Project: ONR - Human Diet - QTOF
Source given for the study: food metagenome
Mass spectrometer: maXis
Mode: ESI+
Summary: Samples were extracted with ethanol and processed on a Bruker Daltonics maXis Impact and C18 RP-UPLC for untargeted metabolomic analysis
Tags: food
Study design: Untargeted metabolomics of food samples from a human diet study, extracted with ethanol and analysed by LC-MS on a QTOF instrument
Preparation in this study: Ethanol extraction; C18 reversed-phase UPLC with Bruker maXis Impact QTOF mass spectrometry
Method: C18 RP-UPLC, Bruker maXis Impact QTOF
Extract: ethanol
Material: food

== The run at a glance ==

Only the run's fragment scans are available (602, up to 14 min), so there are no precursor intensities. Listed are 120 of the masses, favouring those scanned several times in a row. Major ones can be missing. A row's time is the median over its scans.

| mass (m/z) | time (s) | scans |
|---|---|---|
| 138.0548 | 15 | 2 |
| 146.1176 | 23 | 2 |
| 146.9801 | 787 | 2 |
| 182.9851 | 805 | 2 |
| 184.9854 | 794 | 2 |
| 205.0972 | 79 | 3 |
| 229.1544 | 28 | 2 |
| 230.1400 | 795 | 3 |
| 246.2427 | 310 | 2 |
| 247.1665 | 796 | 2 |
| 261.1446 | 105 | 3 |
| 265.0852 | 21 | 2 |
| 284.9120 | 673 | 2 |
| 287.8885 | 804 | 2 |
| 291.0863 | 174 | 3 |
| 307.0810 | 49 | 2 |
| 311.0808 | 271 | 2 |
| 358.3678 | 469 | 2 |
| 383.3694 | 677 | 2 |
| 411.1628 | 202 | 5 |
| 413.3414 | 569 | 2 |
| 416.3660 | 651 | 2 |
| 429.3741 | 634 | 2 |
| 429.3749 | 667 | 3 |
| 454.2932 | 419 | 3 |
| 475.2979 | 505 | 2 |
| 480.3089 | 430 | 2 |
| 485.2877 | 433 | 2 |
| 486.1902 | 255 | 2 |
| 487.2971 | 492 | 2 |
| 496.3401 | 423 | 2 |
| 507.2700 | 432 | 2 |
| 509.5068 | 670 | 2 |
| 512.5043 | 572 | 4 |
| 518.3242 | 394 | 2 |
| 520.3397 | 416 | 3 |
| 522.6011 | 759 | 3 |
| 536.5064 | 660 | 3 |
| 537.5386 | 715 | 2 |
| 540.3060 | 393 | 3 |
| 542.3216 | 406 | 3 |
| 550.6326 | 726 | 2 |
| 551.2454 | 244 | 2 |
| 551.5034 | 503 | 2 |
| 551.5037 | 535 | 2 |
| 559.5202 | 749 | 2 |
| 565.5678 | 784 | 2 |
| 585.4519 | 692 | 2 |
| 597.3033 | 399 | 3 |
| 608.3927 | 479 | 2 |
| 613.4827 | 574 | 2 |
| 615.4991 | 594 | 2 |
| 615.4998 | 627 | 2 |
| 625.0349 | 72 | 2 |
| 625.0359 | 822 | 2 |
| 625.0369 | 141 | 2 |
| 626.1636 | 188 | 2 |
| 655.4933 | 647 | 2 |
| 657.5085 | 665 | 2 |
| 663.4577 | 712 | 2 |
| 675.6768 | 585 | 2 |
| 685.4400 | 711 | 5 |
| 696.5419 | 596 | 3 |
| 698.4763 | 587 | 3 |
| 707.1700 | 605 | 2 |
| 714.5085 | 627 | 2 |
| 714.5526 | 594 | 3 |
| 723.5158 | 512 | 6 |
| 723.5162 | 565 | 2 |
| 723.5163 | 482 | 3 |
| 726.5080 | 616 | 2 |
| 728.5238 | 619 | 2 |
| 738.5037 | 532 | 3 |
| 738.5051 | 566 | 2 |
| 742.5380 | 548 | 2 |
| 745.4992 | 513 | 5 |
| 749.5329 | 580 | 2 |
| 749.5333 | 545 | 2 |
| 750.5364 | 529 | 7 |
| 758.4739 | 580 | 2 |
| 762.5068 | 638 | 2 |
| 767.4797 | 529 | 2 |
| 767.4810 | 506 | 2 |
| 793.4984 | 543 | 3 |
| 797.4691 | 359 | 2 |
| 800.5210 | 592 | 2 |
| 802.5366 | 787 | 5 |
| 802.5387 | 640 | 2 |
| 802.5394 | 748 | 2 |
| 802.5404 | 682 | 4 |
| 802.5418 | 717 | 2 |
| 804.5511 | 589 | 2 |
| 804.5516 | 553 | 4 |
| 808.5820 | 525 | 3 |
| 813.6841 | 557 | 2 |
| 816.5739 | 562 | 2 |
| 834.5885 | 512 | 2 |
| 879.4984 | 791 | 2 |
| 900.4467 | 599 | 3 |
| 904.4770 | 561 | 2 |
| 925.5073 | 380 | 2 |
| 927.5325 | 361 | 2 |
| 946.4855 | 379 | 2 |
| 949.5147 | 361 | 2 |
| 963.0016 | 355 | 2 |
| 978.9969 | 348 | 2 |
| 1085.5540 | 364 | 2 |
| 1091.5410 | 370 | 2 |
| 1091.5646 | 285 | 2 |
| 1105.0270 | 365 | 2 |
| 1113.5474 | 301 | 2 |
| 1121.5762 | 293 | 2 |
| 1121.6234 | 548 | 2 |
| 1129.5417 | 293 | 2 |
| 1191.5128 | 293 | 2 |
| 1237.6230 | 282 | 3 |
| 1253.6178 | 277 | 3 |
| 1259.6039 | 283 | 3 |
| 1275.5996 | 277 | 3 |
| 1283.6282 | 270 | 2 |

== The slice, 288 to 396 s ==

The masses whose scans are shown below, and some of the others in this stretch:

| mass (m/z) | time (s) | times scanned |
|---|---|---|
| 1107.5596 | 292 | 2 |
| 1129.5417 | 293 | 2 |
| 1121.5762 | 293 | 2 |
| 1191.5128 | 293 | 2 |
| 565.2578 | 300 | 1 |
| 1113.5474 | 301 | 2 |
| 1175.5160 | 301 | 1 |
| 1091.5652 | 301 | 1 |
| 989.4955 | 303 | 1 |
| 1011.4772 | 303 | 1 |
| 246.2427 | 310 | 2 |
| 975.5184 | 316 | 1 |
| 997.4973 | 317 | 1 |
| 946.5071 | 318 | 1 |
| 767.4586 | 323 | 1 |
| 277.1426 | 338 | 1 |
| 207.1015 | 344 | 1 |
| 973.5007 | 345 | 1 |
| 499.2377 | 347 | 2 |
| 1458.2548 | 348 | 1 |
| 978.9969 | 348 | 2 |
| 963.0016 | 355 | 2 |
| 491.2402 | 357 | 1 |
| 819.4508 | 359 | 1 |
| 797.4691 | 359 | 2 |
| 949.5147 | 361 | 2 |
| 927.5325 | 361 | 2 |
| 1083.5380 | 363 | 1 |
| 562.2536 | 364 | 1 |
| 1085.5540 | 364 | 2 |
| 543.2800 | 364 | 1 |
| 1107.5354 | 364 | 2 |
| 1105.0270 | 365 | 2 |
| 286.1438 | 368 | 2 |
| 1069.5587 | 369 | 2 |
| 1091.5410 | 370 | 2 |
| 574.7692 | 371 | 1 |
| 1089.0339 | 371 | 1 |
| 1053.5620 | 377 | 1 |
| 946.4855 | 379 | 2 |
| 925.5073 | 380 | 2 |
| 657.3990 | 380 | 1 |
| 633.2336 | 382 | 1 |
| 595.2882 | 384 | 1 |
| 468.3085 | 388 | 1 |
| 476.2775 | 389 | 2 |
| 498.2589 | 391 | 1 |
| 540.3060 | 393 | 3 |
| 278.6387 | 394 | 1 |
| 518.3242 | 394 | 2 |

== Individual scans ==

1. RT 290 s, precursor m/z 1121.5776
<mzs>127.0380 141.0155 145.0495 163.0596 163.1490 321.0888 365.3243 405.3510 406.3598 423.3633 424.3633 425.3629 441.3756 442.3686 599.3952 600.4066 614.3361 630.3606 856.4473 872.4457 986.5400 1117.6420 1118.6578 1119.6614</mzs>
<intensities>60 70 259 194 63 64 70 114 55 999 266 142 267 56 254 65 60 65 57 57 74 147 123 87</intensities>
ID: Tentatively Camellioside D, CC1(C)CCC2(CO)C(O)CC3(C)C(=CCC4C5(C)CCC(OC6OC(C(=O)O)C(O)C(OC7OC(CO)C(O)C(O)C7OC7OC(CO)C(O)C(O)C7O)C6OC6OC(CO)C(O)C(O)C6O)C(C)(C)C5CCC43C)C2C1 or a related isomer (C54H88O24, [M+H]+). Estimated probability 0.51.
Possible structures for C54H88O24 [M+H]+ (probability): Camellioside D, CC1(C)CCC2(CO)C(O)CC3(C)C(=CCC4C5(C)CCC(OC6OC(C(=O)O)C(O)C(OC7OC(CO)C(O)C(O)C7OC7OC(CO)C(O)C(O)C7O)C6OC6OC(CO)C(O)C(O)C6O)C(C)(C)C5CCC43C)C2C1, p=0.07; CC1(C)CC(OC2OC(CO)C(O)C(O)C2O)C2(C)CCC3(C)C(=CCC4C5(C)CCC(OC6OC(C(=O)O)C(O)C(O)C6OC6OC(CO)C(O)C(O)C6OC6OC(CO)C(O)C(O)C6O)C(C)(CO)C5CCC43C)C2C1 (in silico), p=0.03; not listed, p=0.90
Peaks: 145.0495 C6H9O4+; 163.0596 C6H11O5+; 163.1490 C12H19+; 405.3510 C30H45+; 423.3633 C30H47O+; 425.3629 C26H49O4+

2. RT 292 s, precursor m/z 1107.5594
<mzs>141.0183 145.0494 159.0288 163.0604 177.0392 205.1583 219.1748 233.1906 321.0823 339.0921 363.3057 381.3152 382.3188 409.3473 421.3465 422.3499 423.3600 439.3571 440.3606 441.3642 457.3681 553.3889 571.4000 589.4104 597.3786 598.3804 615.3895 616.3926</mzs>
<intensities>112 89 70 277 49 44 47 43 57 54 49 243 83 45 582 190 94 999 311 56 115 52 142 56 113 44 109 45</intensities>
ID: Level 3: C53H86O24 | [M+H]+ | CC1(C)CC2C3=CCC4C5(C)CCC(OC6OC(C(=O)O)C(O)C(O)C6OC6OC(CO)C(O)C(O)C6O)C(C)(CO)C5CCC4(C)C3(C)CCC2(C)C(OC2OCC(O)C(OC3OC(CO)C(O)C(O)C3O)C2O)C1O or isomer.
Peaks: 141.0183 C6H5O4+; 145.0494 C6H9O4+; 159.0288 C6H7O5+; 163.0604 C6H11O5+; 219.1748 C15H23O+; 321.0823 C12H17O10+; 339.0921 C12H19O11+; 381.3152 C27H41O+; 421.3465 C30H45O+; 439.3571 C30H47O2+; 457.3681 C30H49O3+; 615.3895 C36H55O8+

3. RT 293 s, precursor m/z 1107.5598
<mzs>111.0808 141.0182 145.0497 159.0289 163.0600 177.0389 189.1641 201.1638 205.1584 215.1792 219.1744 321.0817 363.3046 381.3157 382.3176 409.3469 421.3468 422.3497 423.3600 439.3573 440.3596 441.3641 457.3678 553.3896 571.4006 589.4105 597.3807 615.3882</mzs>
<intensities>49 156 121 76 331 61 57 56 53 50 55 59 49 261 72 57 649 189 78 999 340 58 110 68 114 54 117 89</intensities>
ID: [M+H]+ of C53H86O24; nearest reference CC1(C)CC2C3=CCC4C5(C)CCC(OC6OC(C(=O)O)C(O)C(O)C6OC6OC(CO)C(O)C(O)C6O)C(C)(CO)C5CCC4(C)C3(C)CCC2(C)C(OC2OCC(O)C(OC3OC(CO)C(O)C(O)C3O)C2O)C1O, or a close isomer. (Lipids and lipid-like molecules > Prenol lipids).
Peaks: 141.0182 C6H5O4+; 145.0497 C6H9O4+; 159.0289 C6H7O5+; 163.0600 C6H11O5+; 189.1641 C14H21+; 201.1638 C15H21+; 215.1792 C16H23+; 219.1744 C15H23O+; 321.0817 C12H17O10+; 381.3157 C27H41O+; 421.3468 C30H45O+; 439.3573 C30H47O2+; 457.3678 C30H49O3+; 615.3882 C36H55O8+

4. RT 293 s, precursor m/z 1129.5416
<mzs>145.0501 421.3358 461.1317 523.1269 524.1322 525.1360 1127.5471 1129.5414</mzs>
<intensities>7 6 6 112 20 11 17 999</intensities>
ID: Appears at about the same time as scan 2, and together they fit one molecule, C53H86O24, as [M+H]+ there and [M+Na]+ here. So this ion is probably C53H86NaO24+.

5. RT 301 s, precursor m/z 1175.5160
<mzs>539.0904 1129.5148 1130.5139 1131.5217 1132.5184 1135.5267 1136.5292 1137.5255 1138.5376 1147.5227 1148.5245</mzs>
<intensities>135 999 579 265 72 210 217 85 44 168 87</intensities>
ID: Precursor loses CO to 1147.5227, CH2O2 to 1129.5148. Formula: undetermined. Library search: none.

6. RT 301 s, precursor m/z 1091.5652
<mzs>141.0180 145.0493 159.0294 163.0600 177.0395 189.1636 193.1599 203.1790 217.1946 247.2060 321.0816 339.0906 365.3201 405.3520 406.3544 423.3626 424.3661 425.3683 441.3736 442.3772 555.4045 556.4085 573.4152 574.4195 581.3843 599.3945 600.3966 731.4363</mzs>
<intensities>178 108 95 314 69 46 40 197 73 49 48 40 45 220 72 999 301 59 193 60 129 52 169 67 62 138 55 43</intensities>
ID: Likely formula C53H86O23 ([M+H]+, ion C53H87O23+). Estimated probability 0.98.
Possible structures for C53H86O23 [M+H]+ (probability): CC1(C)CC(OC2OCC(O)C(O)C2O)C2(C)CCC3(C)C(=CCC4C5(C)CCC(OC6OC(C(=O)O)C(O)C(O)C6OC6OC(CO)C(O)C(O)C6OC6OC(CO)C(O)C(O)C6O)C(C)(CO)C5CCC43C)C2C1 (in silico), p=0.09; CC1(C)CC2C3=CCC4C5(C)CCC(OC6OC(C(=O)O)C(O)C(O)C6OC6OC(CO)C(O)C(O)C6OC6OC(CO)C(O)C(O)C6O)C(C)(CO)C5CCC4(C)C3(C)CCC2(C)CC1OC1OCC(O)C(O)C1O, p=0.08; not listed, p=0.83
Peaks: 141.0180 C6H5O4+; 145.0493 C6H9O4+; 159.0294 C6H7O5+; 163.0600 C6H11O5+; 177.0395 C6H9O6+; 189.1636 C14H21+; 193.1599 C13H21O+; 203.1790 C15H23+; 217.1946 C16H25+; 247.2060 C17H27O+; 321.0816 C12H17O10+; 365.3201 C27H41+; 405.3520 C30H45+; 423.3626 C30H47O+; 441.3736 C30H49O2+; 731.4363 C41H63O11+

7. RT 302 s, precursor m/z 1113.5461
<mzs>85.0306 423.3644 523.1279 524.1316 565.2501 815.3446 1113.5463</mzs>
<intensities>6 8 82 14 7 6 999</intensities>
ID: Elutes with scan 6, and together they fit one molecule, C53H86O23, as [M+H]+ there and [M+Na]+ here. That would make the ion C53H86NaO23+.

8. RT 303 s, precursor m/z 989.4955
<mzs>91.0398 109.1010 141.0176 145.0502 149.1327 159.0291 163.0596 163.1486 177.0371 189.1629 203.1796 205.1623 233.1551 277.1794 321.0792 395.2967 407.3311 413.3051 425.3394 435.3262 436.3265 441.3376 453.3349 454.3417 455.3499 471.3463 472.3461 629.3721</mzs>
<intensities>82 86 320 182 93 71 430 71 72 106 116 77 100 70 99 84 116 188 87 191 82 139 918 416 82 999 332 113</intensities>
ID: Tentatively CC1(C)CCC2(C(=O)OC3OC(CO)C(O)C(O)C3O)CCC3(C)C(=CCC4C5(C)CC(O)C(OC6OC(C(=O)O)C(O)C(O)C6OC6OC(CO)C(O)C(O)C6O)C(C)(CO)C5CCC43C)C2C1 or a related isomer (C48H76O21, [M+H]+). Estimated probability 0.52.
Peaks: 91.0398 C3H7O3+; 109.1010 C8H13+; 141.0176 C6H5O4+; 145.0502 C6H9O4+; 149.1327 C11H17+; 159.0291 C6H7O5+; 163.0596 C6H11O5+; 163.1486 C12H19+; 203.1796 C15H23+; 277.1794 C17H25O3+; 395.2967 C27H39O2+; 407.3311 C29H43O+; 413.3051 C27H41O3+; 435.3262 C30H43O2+; 441.3376 C29H45O3+; 471.3463 C30H47O4+; 629.3721 C36H53O9+

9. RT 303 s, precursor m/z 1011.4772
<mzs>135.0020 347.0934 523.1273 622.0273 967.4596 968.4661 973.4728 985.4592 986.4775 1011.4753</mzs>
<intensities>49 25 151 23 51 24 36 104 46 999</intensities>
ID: Comes out with scan 8, and the two masses fit one molecule, C48H76O21, as [M+H]+ there and [M+Na]+ here. So this ion is probably C48H76NaO21+.

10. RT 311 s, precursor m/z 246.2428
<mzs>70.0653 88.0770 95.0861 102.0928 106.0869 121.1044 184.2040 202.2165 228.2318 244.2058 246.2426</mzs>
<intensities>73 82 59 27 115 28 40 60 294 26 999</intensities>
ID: Ion formula C14H32NO2+; adduct and structure open. Estimated probability 1.00.
Peaks: 95.0861 C7H11+; 202.2165 C12H28NO+ loss of C2H4O; 228.2318 C14H30NO+ loss of H2O; 246.2426 C14H32NO2+ precursor

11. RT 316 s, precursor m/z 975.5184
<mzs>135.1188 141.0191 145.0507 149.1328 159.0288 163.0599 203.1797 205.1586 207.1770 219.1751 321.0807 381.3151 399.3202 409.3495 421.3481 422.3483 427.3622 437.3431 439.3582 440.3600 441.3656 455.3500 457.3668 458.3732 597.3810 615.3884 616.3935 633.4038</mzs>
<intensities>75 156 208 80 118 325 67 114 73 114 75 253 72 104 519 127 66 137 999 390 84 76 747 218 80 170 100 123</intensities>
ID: Likely formula C48H78O20 ([M+H]+, ion C48H79O20+). Estimated probability 0.92.
Peaks: 141.0191 C6H5O4+; 145.0507 C6H9O4+; 149.1328 C11H17+; 159.0288 C6H7O5+; 163.0599 C6H11O5+; 203.1797 C15H23+; 205.1586 C14H21O+; 219.1751 C15H23O+; 381.3151 C27H41O+; 421.3481 C30H45O+; 437.3431 C30H45O2+; 439.3582 C30H47O2+; 457.3668 C30H49O3+; 597.3810 C36H53O7+; 615.3884 C36H55O8+

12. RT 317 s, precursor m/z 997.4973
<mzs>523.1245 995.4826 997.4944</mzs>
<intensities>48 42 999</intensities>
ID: Appears at about the same time as scan 11, and the two masses fit one molecule, C48H78O20, as [M+H]+ there and [M+Na]+ here. That would make the ion C48H78NaO20+.

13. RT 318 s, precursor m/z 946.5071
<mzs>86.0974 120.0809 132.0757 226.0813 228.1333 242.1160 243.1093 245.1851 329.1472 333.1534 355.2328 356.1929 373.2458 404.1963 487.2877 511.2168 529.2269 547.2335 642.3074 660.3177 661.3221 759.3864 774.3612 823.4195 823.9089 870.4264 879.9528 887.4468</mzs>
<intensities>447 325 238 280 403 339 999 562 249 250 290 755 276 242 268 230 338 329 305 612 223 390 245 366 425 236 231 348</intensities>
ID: Low-mass fragments fit 120.0809 C8H10N+. Formula: undetermined. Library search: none.

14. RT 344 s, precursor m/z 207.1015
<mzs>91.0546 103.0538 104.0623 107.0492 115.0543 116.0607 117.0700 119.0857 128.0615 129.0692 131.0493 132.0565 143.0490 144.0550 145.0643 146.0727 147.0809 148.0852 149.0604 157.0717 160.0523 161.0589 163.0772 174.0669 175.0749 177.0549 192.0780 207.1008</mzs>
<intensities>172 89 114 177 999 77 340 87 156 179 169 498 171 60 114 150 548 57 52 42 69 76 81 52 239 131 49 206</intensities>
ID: Ion formula C12H15O3+; adduct and structure open. Estimated probability 1.00.
Possible structures for C12H14O3 [M+H]+ (probability): 1,3-dimethoxy-5,6-dihydronaphthalen-2-ol, COc1cc2c(c(OC)c1O)C=CCC2, p=0.07; 4-[(1E)-buta-1,3-dienyl]-2,6-dimethoxyphenol, C=CC=Cc1cc(OC)c(O)c(OC)c1, p=0.05; not listed, p=0.88
Peaks: 91.0546 C7H7+; 103.0538 C8H7+; 104.0623 C8H8+•; 107.0492 C7H7O+; 115.0543 C9H7+ loss of C3H8O3; 117.0700 C9H9+ loss of C3H6O3; 119.0857 C9H11+ loss of C3H4O3; 128.0615 C10H8+•; 129.0692 C10H9+ loss of C2H6O3; 131.0493 C9H7O+ loss of C3H8O2; 132.0565 C9H8O+•; 143.0490 C10H7O+; 145.0643 C10H9O+ loss of C2H6O2; 146.0727 C10H10O+•; 147.0809 C10H11O+ loss of C2H4O2; 149.0604 C9H9O2+ loss of C3H6O; 175.0749 C11H11O2+ loss of CH4O; 177.0549 C10H9O3+ loss of C2H6; 207.1008 C12H15O3+ precursor

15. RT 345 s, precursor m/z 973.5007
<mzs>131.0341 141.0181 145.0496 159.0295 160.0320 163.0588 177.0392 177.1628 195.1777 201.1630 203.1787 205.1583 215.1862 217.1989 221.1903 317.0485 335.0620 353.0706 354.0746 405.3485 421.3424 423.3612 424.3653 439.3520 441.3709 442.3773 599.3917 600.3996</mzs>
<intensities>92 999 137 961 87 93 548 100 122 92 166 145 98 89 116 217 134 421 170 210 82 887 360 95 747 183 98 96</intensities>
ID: Likely formula C48H76O20 ([M+H]+, ion C48H77O20+). Estimated probability 0.97.
Peaks: 131.0341 C5H7O4+; 141.0181 C6H5O4+; 145.0496 C6H9O4+; 159.0295 C6H7O5+; 177.0392 C6H9O6+; 205.1583 C14H21O+; 221.1903 C15H25O+; 335.0620 C12H15O11+; 353.0706 C12H17O12+; 423.3612 C30H47O+

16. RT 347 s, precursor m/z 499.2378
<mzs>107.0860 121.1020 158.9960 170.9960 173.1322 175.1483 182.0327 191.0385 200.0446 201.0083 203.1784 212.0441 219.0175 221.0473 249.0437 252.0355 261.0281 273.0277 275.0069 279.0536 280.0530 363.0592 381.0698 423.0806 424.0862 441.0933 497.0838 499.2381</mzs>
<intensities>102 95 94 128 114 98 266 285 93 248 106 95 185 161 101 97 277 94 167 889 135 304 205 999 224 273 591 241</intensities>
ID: Low-mass fragments fit 173.1322 C13H17+, 121.1020 C9H13+, 107.0860 C8H11+. Formula: undetermined. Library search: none.

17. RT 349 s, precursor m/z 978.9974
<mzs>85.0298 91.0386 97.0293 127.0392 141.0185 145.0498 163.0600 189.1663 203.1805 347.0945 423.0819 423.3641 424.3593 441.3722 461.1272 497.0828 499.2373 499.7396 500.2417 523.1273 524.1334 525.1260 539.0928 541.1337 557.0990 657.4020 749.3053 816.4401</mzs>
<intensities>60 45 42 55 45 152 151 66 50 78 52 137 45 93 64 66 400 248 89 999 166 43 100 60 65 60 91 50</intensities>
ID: Low-mass fragments fit 145.0498 C6H9O4+, 127.0392 C6H7O3+. Formula: undetermined. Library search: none.

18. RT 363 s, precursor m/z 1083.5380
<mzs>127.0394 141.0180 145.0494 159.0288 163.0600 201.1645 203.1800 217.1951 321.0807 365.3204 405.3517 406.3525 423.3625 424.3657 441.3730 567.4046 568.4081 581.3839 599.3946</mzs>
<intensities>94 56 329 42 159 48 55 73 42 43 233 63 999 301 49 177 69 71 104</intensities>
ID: Tentative composition C52H84NaO22+. Another ion of the same compound would help confirm this. Estimated probability 0.51.
Peaks: 127.0394 C6H7O3+; 141.0180 C6H5O4+; 145.0494 C6H9O4+; 159.0288 C6H7O5+; 163.0600 C6H11O5+; 201.1645 C15H21+; 203.1800 C15H23+; 217.1951 C16H25+; 321.0807 C10H18NaO10+; 365.3204 C27H41+; 405.3517 C30H45+; 423.3625 C30H47O+; 441.3730 C30H49O2+

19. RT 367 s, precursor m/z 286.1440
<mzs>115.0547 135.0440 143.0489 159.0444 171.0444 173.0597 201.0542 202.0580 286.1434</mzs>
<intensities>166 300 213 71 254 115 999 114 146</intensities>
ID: Level 2: Piperine | C17H19NO3 | [M+H]+ | O=C(C=CC=Cc1ccc2c(c1)OCO2)N1CCCCC1.
Peaks: 115.0547 C9H7+; 135.0440 C8H7O2+; 143.0489 C10H7O+; 159.0444 C10H7O2+; 171.0444 C11H7O2+; 173.0597 C11H9O2+ (*C=CC=Cc1ccc2c(c1)OCO2); 201.0542 C12H9O3+ (*C(=O)C=CC=Cc1ccc2c(c1)OCO2); 286.1434 C17H20NO3+ precursor

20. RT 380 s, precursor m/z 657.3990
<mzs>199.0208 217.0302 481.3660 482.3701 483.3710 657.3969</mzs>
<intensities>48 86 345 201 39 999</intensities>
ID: Likely formula C36H58O9 ([M+Na]+, ion C36H58NaO9+). Estimated probability 0.97.
Peaks: 199.0208 C6H8NaO6+; 481.3660 C30H50NaO3+; 657.3969 C36H58NaO9+ precursor

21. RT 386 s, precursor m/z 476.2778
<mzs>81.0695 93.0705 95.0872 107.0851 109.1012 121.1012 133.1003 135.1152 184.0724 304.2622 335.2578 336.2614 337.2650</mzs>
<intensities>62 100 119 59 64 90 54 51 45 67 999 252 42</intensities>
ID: Fragments are those of a lysophosphatidylethanolamine. Mass fits LPE 18:3, C23H42NO7P, as [M+H]+.
Peaks: 81.0695 C6H9+; 93.0705 C7H9+; 107.0851 C8H11+; 109.1012 C8H13+; 121.1012 C9H13+; 335.2578 C21H35O3+

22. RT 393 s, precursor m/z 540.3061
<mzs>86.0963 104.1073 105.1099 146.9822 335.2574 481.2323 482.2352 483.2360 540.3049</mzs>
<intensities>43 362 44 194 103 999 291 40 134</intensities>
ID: Ion formula C26H48NNaO7P+; adduct and structure open. Estimated probability 0.99.
Peaks: 86.0963 C5H12N+; 104.1073 C5H14NO+; 146.9822 C2H5NaO4P+; 481.2323 C23H39NaO7P+ loss of C3H9N; 540.3049 C26H48NNaO7P+ precursor

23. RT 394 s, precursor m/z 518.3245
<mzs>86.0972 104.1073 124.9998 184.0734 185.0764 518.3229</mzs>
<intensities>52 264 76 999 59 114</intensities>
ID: Fragments are those of a lysophosphatidylcholine. Mass fits LPC 18:3, C26H48NO7P, as [M+H]+.
Peaks: 86.0972 C5H12N+; 104.1073 C5H14NO+; 124.9998 C2H6O4P+; 184.0734 C5H15NO4P+; 518.3229 C26H49NO7P+ precursor

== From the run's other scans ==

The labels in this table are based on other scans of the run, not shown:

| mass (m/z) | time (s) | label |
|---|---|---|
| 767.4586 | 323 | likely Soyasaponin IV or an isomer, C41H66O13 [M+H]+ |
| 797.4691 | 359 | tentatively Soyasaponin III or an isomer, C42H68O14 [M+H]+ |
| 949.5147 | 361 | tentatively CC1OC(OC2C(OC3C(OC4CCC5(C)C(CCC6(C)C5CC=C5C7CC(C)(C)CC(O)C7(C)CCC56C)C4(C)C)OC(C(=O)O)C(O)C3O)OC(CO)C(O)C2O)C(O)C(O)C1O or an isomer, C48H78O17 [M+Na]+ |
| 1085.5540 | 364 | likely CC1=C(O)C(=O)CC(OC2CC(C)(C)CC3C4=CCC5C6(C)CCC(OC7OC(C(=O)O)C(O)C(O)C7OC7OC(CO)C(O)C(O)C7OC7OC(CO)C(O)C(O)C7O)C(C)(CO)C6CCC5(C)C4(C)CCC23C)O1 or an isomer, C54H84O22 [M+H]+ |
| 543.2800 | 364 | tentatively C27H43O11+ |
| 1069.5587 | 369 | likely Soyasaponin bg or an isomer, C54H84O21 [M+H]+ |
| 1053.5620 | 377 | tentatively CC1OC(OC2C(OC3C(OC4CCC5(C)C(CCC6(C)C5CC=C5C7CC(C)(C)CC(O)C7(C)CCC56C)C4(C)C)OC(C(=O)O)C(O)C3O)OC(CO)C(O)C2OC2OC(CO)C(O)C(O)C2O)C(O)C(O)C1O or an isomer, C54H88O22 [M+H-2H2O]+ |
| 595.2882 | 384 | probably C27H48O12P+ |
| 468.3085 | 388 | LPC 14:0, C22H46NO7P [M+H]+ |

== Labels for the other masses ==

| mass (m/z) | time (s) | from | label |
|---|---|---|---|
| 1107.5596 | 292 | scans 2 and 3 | tentatively CC1(C)CC2C3=CCC4C5(C)CCC(OC6OC(C(=O)O)C(O)C(O)C6OC6OC(CO)C(O)C(O)C6O)C(C)(CO)C5CCC4(C)C3(C)CCC2(C)C(OC2OCC(O)C(OC3OC(CO)C(O)C(O)C3O)C2O)C1O or an isomer, C53H86O24 [M+H]+ |
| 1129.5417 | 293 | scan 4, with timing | probably [M+Na]+ of the molecule that gives 1107.5596 (C53H86O24) |
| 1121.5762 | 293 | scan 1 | tentatively Camellioside D or an isomer, C54H88O24 [M+H]+ |
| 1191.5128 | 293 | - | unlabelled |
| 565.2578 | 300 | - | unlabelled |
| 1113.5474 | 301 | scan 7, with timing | probably [M+Na]+ of the molecule that gives 1091.5652 (C53H86O23) |
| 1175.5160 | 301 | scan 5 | unlabelled |
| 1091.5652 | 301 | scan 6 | probably C53H86O23 [M+H]+ |
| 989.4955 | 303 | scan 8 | tentatively CC1(C)CCC2(C(=O)OC3OC(CO)C(O)C(O)C3O)CCC3(C)C(=CCC4C5(C)CC(O)C(OC6OC(C(=O)O)C(O)C(O)C6OC6OC(CO)C(O)C(O)C6O)C(C)(CO)C5CCC43C)C2C1 or an isomer, C48H76O21 [M+H]+ |
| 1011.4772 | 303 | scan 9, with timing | probably [M+Na]+ of the molecule that gives 989.4955 (C48H76O21) |
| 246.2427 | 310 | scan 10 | C14H32NO2+ |
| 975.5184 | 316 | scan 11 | probably C48H78O20 [M+H]+ |
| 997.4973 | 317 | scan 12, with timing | probably [M+Na]+ of the molecule that gives 975.5184 (C48H78O20) |
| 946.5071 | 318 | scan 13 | unlabelled |
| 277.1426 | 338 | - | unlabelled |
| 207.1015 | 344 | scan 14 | C12H15O3+ |
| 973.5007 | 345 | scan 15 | probably C48H76O20 [M+H]+ |
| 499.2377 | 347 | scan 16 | unlabelled |
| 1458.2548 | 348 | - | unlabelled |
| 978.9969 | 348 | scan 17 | unlabelled |
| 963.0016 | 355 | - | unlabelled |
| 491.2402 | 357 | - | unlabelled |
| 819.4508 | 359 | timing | probably [M+Na]+ of the molecule that gives 797.4691 (tentatively Soyasaponin III or an isomer) |
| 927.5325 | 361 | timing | probably [M+H]+ of the molecule that gives 949.5147 (C48H78O17) |
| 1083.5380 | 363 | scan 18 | tentatively C52H84NaO22+ |
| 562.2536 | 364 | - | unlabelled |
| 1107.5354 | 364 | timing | probably [M+Na]+ of the molecule that gives 1085.5540 (C54H84O22) |
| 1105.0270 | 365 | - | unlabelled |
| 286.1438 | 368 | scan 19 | putatively Piperine, C17H19NO3 [M+H]+ |
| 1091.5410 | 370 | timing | probably [M+Na]+ of the molecule that gives 1069.5587 (likely Soyasaponin bg or an isomer) |
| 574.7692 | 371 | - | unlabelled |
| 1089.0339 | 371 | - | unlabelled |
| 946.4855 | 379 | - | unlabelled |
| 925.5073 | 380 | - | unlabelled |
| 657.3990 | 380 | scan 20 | probably C36H58O9 [M+Na]+ |
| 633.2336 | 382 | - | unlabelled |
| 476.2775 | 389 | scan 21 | LPE 18:3, C23H42NO7P [M+H]+ |
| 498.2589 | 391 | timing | probably [M+Na]+ of the molecule that gives 476.2775 (LPE 18:3) |
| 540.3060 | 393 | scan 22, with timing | probably [M+Na]+ of the molecule that gives 518.3242 (LPC 18:3) |
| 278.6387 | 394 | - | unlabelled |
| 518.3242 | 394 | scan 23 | LPC 18:3, C26H48NO7P [M+H]+ |

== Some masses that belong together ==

- At 292 s, 2 masses probably come from one molecule, tentatively CC1(C)CC2C3=CCC4C5(C)CCC(OC6OC(C(=O)O)C(O)C(O)C6OC6OC(CO)C(O)C(O)C6O)C(C)(CO)C5CCC4(C)C3(C)CCC2(C)C(OC2OCC(O)C(OC3OC(CO)C(O)C(O)C3O)C2O)C1O or an isomer (C53H86O24): 1107.5596 [M+H]+ and 1129.5417 [M+Na]+.
- At 301 s, 2 masses probably come from one molecule, C53H86O23: 1091.5652 [M+H]+ and 1113.5474 [M+Na]+.
- At 303 s, 2 masses probably come from one molecule, tentatively CC1(C)CCC2(C(=O)OC3OC(CO)C(O)C(O)C3O)CCC3(C)C(=CCC4C5(C)CC(O)C(OC6OC(C(=O)O)C(O)C(O)C6OC6OC(CO)C(O)C(O)C6O)C(C)(CO)C5CCC43C)C2C1 or an isomer (C48H76O21): 989.4955 [M+H]+ and 1011.4772 [M+Na]+.
- At 316 s, 2 masses probably come from one molecule, C48H78O20: 975.5184 [M+H]+ and 997.4973 [M+Na]+.
- At 359 s, 2 masses probably come from one molecule, tentatively Soyasaponin III or an isomer (C42H68O14): 797.4691 [M+H]+ and 819.4508 [M+Na]+.
- At 361 s, 2 masses probably come from one molecule, tentatively CC1OC(OC2C(OC3C(OC4CCC5(C)C(CCC6(C)C5CC=C5C7CC(C)(C)CC(O)C7(C)CCC56C)C4(C)C)OC(C(=O)O)C(O)C3O)OC(CO)C(O)C2O)C(O)C(O)C1O or an isomer (C48H78O17): 949.5147 [M+Na]+ and 927.5325 [M+H]+.
- At 364 s, 2 masses probably come from one molecule, likely CC1=C(O)C(=O)CC(OC2CC(C)(C)CC3C4=CCC5C6(C)CCC(OC7OC(C(=O)O)C(O)C(O)C7OC7OC(CO)C(O)C(O)C7OC7OC(CO)C(O)C(O)C7O)C(C)(CO)C6CCC5(C)C4(C)CCC23C)O1 or an isomer (C54H84O22): 1085.5540 [M+H]+ and 1107.5354 [M+Na]+.
- At 369 s, 2 masses probably come from one molecule, likely Soyasaponin bg or an isomer (C54H84O21): 1069.5587 [M+H]+ and 1091.5410 [M+Na]+.
- At 389 s, 2 masses probably come from one molecule, LPE 18:3 (C23H42NO7P): 476.2775 [M+H]+ and 498.2589 [M+Na]+.
- At 394 s, 2 masses probably come from one molecule, LPC 18:3 (C26H48NO7P): 518.3242 [M+H]+ and 540.3060 [M+Na]+.